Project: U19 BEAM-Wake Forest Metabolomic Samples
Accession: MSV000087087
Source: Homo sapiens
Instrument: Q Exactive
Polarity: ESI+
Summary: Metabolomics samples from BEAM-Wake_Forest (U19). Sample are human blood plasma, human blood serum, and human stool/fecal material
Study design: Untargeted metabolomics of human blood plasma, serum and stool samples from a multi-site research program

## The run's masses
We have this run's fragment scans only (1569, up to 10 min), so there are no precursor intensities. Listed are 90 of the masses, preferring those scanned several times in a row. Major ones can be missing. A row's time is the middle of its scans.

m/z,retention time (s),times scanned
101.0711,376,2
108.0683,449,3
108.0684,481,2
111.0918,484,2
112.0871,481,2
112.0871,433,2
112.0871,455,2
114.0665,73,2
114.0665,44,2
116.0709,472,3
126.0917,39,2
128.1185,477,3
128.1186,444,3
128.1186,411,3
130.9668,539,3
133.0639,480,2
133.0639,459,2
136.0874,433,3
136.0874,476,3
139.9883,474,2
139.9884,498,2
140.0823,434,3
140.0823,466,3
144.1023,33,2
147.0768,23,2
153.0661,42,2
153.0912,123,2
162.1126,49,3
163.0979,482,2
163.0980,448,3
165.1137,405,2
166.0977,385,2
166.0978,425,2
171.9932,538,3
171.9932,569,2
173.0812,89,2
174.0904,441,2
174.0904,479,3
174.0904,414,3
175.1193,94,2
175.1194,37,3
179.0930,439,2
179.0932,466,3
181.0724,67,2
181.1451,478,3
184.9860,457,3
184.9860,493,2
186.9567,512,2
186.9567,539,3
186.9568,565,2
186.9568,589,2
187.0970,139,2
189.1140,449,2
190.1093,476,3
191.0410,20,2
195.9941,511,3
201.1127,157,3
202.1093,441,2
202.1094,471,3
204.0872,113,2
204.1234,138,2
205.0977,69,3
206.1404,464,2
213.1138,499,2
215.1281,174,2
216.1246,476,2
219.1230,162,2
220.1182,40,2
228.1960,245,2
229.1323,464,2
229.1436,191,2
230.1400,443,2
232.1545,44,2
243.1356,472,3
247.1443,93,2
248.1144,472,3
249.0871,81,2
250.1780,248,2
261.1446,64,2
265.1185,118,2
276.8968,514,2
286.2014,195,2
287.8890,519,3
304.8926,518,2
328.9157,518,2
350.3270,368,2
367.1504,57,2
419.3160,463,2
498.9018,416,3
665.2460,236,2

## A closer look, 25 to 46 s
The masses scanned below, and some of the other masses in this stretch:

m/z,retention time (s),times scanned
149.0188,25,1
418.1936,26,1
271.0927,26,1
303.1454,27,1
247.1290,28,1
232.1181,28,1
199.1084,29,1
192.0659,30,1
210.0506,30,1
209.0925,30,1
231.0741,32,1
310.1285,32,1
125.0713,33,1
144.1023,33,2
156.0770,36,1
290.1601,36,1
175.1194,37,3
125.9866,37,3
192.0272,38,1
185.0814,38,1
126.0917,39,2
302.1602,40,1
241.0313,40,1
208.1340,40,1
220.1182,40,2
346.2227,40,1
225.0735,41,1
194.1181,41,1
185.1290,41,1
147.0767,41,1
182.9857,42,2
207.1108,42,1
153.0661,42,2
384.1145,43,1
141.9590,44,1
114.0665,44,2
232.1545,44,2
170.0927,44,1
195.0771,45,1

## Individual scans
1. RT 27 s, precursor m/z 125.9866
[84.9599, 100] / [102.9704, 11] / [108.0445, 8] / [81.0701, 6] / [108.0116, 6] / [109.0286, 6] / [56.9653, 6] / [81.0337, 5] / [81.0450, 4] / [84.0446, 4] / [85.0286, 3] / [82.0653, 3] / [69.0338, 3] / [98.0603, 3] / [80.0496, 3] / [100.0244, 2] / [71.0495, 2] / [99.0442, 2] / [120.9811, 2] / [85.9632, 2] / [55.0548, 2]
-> Probably not a sample metabolite as such: calcium adduct ion, CaC3H4NO2+.

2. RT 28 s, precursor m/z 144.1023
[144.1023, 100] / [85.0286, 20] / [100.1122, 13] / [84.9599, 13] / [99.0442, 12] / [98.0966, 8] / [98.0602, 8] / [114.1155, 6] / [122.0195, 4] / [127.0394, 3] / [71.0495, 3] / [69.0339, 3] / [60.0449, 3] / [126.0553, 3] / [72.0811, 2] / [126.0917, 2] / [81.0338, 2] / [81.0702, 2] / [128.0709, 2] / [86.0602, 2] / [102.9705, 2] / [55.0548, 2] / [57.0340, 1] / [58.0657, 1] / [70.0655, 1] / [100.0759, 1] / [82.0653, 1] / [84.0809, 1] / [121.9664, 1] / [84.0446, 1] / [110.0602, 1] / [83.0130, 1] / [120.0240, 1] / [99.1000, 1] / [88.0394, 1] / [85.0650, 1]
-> Tentative composition C7H14NO2+.
Fragment ions: 55.0548 C4H7+ (loss of C3H7NO2) | 57.0340 C3H5O+ (loss of C4H9NO) | 58.0657 C3H8N+ (loss of C4H6O2) | 60.0449 C2H6NO+ (loss of C5H8O) | 69.0339 C4H5O+ (loss of C3H9NO) | 70.0655 C4H8N+ (loss of C3H6O2) | 71.0495 C4H7O+ (loss of C3H7NO) | 72.0811 C4H10N+ (loss of C3H4O2) | 81.0338 C5H5O+ | 81.0702 C6H9+ (loss of CH5NO2) | 82.0653 C5H8N+ (loss of C2H6O2) | 84.0446 C4H6NO+ (loss of C3H8O) | 84.0809 C5H10N+ (loss of C2H4O2) | 85.0286 C4H5O2+ (loss of C3H9N) | 85.0650 C5H9O+ (loss of C2H5NO) | 86.0602 C4H8NO+ (loss of C3H6O) | 88.0394 C3H6NO2+ (loss of C4H8) | 98.0602 C5H8NO+ (loss of C2H6O) | 98.0966 C6H12N+ (loss of CH2O2) | 99.0442 C5H7O2+ (loss of C2H7N) | 100.0759 C5H10NO+ (loss of C2H4O) | 100.1122 C6H14N+ (loss of CO2) | 110.0602 C6H8NO+ | 126.0917 C7H12NO+ (loss of H2O) | 128.0709 C6H10NO2+ (loss of CH4) | 144.1023 C7H14NO2+ (precursor)

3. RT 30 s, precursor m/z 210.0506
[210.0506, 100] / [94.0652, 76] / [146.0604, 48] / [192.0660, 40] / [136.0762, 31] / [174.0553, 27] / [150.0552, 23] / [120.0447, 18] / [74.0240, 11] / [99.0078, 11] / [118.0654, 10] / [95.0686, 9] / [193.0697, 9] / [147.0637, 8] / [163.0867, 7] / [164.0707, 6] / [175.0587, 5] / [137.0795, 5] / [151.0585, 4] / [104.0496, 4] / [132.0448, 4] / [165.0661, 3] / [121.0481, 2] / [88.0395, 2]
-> Fragments with one fitting formula: 99.0078 C4H3O3+, 74.0240 C2H4NO2+.

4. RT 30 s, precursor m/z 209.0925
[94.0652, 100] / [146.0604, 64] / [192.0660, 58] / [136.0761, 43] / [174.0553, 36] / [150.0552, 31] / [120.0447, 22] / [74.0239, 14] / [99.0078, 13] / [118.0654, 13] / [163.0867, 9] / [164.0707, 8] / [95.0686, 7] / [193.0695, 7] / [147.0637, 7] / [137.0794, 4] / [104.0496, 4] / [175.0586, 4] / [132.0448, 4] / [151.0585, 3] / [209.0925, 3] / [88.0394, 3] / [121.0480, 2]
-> C10H12N2O3, seen as [M+H]+. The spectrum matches Kynurenine, Nc1ccccc1C(=O)CC(N)C(=O)O (MSI level 2).
Fragment ions: 74.0239 C2H4NO2+ (loss of C8H9NO) | 88.0394 C3H6NO2+ (loss of C7H7NO) | 94.0652 C6H8N+ (*c1ccccc1N) | 99.0078 C4H3O3+ (loss of C6H10N2) | 104.0496 C7H6N+ (loss of C3H7NO3) | 118.0654 C8H8N+ (loss of C2H5NO3) | 120.0447 C7H6NO+ (*C(=O)c1ccccc1N) | 132.0448 C8H6NO+ (loss of C2H7NO2) | 136.0761 C8H10NO+ (*CC(=O)c1ccccc1N) | 146.0604 C9H8NO+ (loss of CH5NO2) | 150.0552 C8H8NO2+ (loss of C2H5NO) | 163.0867 C9H11N2O+ (loss of CH2O2) | 164.0707 C9H10NO2+ (loss of CH3NO) | 174.0553 C10H8NO2+ (loss of H2O + NH3) | 192.0660 C10H10NO3+ (loss of NH3) | 209.0925 C10H13N2O3+ (precursor)

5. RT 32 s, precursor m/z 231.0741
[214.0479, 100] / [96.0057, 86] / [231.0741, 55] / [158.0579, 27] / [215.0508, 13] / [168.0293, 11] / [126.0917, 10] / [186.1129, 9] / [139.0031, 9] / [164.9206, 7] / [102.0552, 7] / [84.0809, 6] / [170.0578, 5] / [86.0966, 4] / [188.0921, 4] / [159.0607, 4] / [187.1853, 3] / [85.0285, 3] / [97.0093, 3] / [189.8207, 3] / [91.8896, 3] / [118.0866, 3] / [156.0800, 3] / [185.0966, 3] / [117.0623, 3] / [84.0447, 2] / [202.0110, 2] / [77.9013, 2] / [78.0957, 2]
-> Elutes with scan 4, and the two masses fit one molecule, C10H12N2O3, as [M+H]+ there and [M+Na]+ here. [M+Na]+ of C10H12N2O3, probably Kynurenine, Nc1ccccc1C(=O)CC(N)C(=O)O. Likely class: Organooxygen compounds.
Chance of each structure for C10H12N2O3 [M+Na]+: Kynurenine, Nc1ccccc1C(=O)CC(N)C(=O)O (0.83) | not listed (0.17)
Fragment ions: 84.0809 C5H10N+ (loss of C5H2NNaO3) | 96.0057 C2H3NNaO2+ (loss of C8H9NO) | 102.0552 C4H8NO2+ (loss of C6H4NNaO) | 126.0917 C7H12NO+ (loss of C3NNaO2) | 158.0579 C8H9NNaO+ (loss of C2H3NO2) | 170.0578 C9H9NNaO+ (loss of CH3NO2) | 214.0479 C10H9NNaO3+ (loss of NH3) | 231.0741 C10H12N2NaO3+ (precursor)

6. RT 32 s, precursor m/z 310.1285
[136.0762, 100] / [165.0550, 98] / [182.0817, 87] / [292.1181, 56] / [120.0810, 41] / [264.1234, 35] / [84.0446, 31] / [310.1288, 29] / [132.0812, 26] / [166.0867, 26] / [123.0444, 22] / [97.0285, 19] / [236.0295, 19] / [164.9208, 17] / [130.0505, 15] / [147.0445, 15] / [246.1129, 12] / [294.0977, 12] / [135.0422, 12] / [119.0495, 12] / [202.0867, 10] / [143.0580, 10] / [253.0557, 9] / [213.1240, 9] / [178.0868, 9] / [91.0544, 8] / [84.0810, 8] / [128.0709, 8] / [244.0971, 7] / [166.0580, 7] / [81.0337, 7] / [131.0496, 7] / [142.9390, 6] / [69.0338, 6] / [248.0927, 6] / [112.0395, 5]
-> The ion is C15H20NO6+. Likely class: Carboxylic acids and derivatives.
Fragment ions: 69.0338 C4H5O+ | 81.0337 C5H5O+ | 84.0446 C4H6NO+ | 84.0810 C5H10N+ | 91.0544 C7H7+ | 97.0285 C5H5O2+ | 112.0395 C5H6NO2+ (loss of C10H14O4) | 119.0495 C8H7O+ (loss of C7H13NO5) | 120.0810 C8H10N+ (loss of C7H10O6) | 123.0444 C7H7O2+ (loss of C8H13NO4) | 128.0709 C6H10NO2+ (loss of C9H10O4) | 130.0505 C5H8NO3+ (loss of C10H12O3) | 131.0496 C9H7O+ (loss of C6H13NO5) | 132.0812 C9H10N+ (loss of C6H10O6) | 136.0762 C8H10NO+ (loss of C7H10O5) | 147.0445 C9H7O2+ (loss of C6H13NO4) | 165.0550 C9H9O3+ (loss of C6H11NO3) | 166.0867 C9H12NO2+ (loss of C6H8O4) | 178.0868 C10H12NO2+ (loss of C5H8O4) | 182.0817 C9H12NO3+ (loss of C6H8O3) | 202.0867 C12H12NO2+ (loss of C3H8O4) | 244.0971 C14H14NO3+ | 246.1129 C14H16NO3+ (loss of CH2O2 + H2O) | 248.0927 C13H14NO4+ (loss of C2H6O2) | 264.1234 C14H18NO4+ (loss of CH2O2) | 292.1181 C15H18NO5+ (loss of H2O) | 294.0977 C14H16NO6+ (loss of CH4) | 310.1288 C15H20NO6+ (precursor)

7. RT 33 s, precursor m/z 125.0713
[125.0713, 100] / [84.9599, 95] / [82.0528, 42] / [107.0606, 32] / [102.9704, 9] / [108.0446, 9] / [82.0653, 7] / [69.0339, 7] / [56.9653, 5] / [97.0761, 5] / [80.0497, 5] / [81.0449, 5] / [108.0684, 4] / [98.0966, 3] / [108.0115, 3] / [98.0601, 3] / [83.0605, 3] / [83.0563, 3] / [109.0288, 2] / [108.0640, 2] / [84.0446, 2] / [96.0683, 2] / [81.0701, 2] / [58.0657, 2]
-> Ion C6H9N2O+, likely [M+H]+ of C6H8N2O; structure open.

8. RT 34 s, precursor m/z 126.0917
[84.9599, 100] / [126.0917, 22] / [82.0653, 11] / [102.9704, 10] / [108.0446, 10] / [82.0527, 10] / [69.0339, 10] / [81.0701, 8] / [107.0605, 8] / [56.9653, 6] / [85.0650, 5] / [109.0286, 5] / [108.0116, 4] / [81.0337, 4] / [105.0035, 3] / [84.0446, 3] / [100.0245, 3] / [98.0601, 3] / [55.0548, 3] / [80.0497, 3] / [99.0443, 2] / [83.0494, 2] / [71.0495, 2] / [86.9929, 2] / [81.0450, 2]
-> The ion is C7H12NO+. This scan alone may not settle the call. Some main peaks are unassigned, so the spectrum may be mixed.

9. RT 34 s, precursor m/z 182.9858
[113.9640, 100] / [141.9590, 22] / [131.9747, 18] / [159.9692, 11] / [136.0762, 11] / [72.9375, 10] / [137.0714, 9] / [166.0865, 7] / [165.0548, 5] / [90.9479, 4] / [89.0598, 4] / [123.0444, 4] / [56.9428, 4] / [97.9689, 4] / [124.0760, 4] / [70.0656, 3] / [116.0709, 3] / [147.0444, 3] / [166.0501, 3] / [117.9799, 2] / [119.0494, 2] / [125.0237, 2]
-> Reads as inorganic or metal-containing ion.

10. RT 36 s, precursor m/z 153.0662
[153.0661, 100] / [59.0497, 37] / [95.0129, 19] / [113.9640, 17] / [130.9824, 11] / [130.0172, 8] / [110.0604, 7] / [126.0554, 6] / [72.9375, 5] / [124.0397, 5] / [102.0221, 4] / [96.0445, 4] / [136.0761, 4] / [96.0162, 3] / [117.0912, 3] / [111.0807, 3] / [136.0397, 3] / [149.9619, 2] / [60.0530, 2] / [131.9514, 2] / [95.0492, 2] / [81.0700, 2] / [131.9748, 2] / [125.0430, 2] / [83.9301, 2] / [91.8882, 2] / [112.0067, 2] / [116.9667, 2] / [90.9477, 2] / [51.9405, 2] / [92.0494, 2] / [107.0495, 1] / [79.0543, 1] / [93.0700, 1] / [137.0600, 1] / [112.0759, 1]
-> Tentative composition C7H9N2O2+.
Chance of each structure for C7H8N2O2 [M+H]+: N1-Methyl-2-pyridone-5-carboxamide, Cn1cc(C(N)=O)ccc1=O (0.16) | not listed (0.84)
Fragment ions: 59.0497 C3H7O+ (loss of C4H2N2O) | 81.0700 C6H9+ (loss of CN2O2) | 92.0494 C6H6N+ (loss of CH3NO2) | 95.0129 C5H3O2+ (loss of C2H6N2) | 95.0492 C6H7O+ (loss of CH2N2O) | 96.0445 C5H6NO+ (loss of C2H3NO) | 110.0604 C6H8NO+ (loss of HNCO) | 124.0397 C6H6NO2+ (loss of CH3N) | 126.0554 C6H8NO2+ (loss of HCN) | 136.0397 C7H6NO2+ (loss of NH3) | 153.0661 C7H9N2O2+ (precursor)

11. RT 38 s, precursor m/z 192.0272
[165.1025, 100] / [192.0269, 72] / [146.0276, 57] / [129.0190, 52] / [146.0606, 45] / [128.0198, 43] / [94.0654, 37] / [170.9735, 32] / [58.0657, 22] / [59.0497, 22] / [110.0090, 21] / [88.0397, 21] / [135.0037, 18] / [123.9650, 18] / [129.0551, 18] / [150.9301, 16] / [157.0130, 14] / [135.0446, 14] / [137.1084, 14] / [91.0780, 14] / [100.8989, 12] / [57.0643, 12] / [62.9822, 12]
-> Tentative composition C7H7NNaO4+. Another ion of the same compound would help confirm this.

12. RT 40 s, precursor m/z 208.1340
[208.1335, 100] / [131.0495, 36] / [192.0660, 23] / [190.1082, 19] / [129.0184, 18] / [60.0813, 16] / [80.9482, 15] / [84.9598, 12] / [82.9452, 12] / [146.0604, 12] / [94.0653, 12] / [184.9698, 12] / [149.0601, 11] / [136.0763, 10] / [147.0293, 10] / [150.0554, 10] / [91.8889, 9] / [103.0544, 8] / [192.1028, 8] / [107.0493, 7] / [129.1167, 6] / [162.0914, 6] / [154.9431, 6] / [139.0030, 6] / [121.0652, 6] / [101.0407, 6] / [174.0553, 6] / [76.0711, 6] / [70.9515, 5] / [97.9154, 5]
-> Tentative composition C12H18NO2+.

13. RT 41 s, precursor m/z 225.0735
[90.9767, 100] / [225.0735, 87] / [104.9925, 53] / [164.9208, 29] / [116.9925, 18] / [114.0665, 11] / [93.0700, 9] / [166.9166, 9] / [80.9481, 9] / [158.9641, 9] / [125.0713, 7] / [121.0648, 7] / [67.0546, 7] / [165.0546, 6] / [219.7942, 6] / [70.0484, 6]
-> The ion is C9H14NaO5+. Another ion of the same compound would help confirm this. Some main peaks are unassigned, so the spectrum may be mixed.

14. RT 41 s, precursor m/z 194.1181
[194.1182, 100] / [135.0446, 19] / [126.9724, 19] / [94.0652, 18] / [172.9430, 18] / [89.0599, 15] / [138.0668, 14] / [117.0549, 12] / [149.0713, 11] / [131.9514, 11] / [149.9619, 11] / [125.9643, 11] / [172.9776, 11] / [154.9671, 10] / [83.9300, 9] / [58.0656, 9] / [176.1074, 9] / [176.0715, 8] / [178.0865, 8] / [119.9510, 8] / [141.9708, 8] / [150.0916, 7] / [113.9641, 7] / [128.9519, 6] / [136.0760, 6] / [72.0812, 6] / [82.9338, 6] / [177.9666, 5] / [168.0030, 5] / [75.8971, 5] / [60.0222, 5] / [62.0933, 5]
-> Tentative composition C11H16NO2+. This scan alone may not settle the call.

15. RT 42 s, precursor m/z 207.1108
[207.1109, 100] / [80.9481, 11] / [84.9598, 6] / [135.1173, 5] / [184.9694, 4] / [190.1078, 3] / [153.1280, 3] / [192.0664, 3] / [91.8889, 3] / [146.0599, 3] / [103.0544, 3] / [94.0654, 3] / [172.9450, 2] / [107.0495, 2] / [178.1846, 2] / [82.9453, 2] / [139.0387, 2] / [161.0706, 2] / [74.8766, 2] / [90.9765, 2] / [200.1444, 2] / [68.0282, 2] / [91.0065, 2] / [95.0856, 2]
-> Reads as inorganic or metal-containing ion. This scan alone may not settle the call.

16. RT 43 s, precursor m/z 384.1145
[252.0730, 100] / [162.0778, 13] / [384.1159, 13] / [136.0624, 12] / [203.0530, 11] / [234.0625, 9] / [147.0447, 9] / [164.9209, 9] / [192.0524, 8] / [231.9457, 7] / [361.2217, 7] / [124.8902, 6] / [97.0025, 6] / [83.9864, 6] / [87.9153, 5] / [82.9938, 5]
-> Tentatively S-N6-succinyladenosine, O=C(O)CC(Nc1ncnc2c1ncn2C1OC(CO)C(O)C1O)C(=O)O (C14H17N5O8, [M+H]+).
Chance of each structure for C14H17N5O8 [M+H]+: S-N6-succinyladenosine, O=C(O)CC(Nc1ncnc2c1ncn2C1OC(CO)C(O)C1O)C(=O)O (0.62) | not listed (0.38)
Fragment ions: 97.0025 C3HN2O2+ | 136.0624 C5H6N5+ | 147.0447 C9H7O2+ | 162.0778 C7H8N5+ | 192.0524 C7H6N5O2+ (loss of C7H12O6) | 234.0625 C9H8N5O3+ (loss of C5H10O5) | 252.0730 C9H10N5O4+ (loss of C5H8O4) | 384.1159 C14H18N5O8+ (precursor)

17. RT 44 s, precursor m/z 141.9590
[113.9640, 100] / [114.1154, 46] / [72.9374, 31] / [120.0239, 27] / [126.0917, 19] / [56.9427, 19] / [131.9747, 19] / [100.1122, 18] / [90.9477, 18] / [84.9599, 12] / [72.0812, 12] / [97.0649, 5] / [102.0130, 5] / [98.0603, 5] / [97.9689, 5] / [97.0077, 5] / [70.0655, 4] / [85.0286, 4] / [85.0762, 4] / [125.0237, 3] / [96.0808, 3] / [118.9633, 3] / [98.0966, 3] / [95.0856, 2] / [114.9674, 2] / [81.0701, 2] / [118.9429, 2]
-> Reads as inorganic or metal-containing ion.

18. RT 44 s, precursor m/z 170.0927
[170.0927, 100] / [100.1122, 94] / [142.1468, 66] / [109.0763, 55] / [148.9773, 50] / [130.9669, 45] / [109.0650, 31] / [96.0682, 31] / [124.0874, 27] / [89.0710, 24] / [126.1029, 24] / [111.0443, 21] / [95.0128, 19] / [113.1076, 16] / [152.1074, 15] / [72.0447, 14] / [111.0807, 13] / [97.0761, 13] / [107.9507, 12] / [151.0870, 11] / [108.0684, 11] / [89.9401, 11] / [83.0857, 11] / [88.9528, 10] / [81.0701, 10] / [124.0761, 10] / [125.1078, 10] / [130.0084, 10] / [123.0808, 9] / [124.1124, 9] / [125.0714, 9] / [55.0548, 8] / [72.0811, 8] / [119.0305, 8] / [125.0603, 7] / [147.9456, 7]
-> Ion C7H12N3O2+, likely [M+H]+ of C7H11N3O2; structure open.

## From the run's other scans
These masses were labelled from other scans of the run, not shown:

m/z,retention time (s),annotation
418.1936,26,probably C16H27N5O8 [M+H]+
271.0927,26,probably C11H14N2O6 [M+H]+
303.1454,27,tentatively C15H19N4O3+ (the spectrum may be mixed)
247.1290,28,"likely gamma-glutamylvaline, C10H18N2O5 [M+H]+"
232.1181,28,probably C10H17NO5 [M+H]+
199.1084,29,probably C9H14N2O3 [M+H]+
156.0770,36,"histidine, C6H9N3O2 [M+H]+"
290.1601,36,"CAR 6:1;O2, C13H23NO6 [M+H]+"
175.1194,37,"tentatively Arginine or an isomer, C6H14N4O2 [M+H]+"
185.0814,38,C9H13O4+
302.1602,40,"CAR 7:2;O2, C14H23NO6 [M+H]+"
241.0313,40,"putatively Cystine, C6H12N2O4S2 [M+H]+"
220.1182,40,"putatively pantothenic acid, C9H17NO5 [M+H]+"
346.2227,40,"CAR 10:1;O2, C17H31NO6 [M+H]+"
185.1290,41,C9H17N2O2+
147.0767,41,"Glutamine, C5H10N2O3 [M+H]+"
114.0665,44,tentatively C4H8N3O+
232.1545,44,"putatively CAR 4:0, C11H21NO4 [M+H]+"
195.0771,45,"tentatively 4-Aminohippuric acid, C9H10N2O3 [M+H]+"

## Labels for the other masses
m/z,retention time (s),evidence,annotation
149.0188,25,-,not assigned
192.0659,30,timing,probably [M+H-NH3]+ of the molecule that gives 209.0925 (putatively Kynurenine)
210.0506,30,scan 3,not assigned
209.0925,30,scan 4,"putatively Kynurenine, C10H12N2O3 [M+H]+"
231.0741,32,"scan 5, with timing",probably [M+Na]+ of the molecule that gives 209.0925 (putatively Kynurenine)
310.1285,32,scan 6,C15H20NO6+
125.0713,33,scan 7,probably C6H8N2O [M+H]+
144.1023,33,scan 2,tentatively C7H14NO2+
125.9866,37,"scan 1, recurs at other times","probably a calcium adduct ion (perhaps background, or a peak's tail)"
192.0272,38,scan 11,tentatively C7H7NNaO4+
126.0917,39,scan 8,probably C7H12NO+ (the spectrum may be mixed)
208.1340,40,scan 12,tentatively C12H18NO2+
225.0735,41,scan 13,probably C9H14NaO5+ (the spectrum may be mixed)
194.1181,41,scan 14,tentatively C11H16NO2+
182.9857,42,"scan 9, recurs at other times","probably an inorganic or metal-containing ion (perhaps background, or a peak's tail)"
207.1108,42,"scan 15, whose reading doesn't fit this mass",not assigned
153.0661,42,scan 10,tentatively C7H9N2O2+
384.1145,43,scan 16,"tentatively S-N6-succinyladenosine, C14H17N5O8 [M+H]+"
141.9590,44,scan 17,probably an inorganic or metal-containing ion
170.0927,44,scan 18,probably C7H11N3O2 [M+H]+

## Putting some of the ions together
- At 30 s, 3 masses probably come from one molecule, putatively Kynurenine (C10H12N2O3): 209.0925 [M+H]+, 231.0741 [M+Na]+ and 192.0659 [M+H-NH3]+.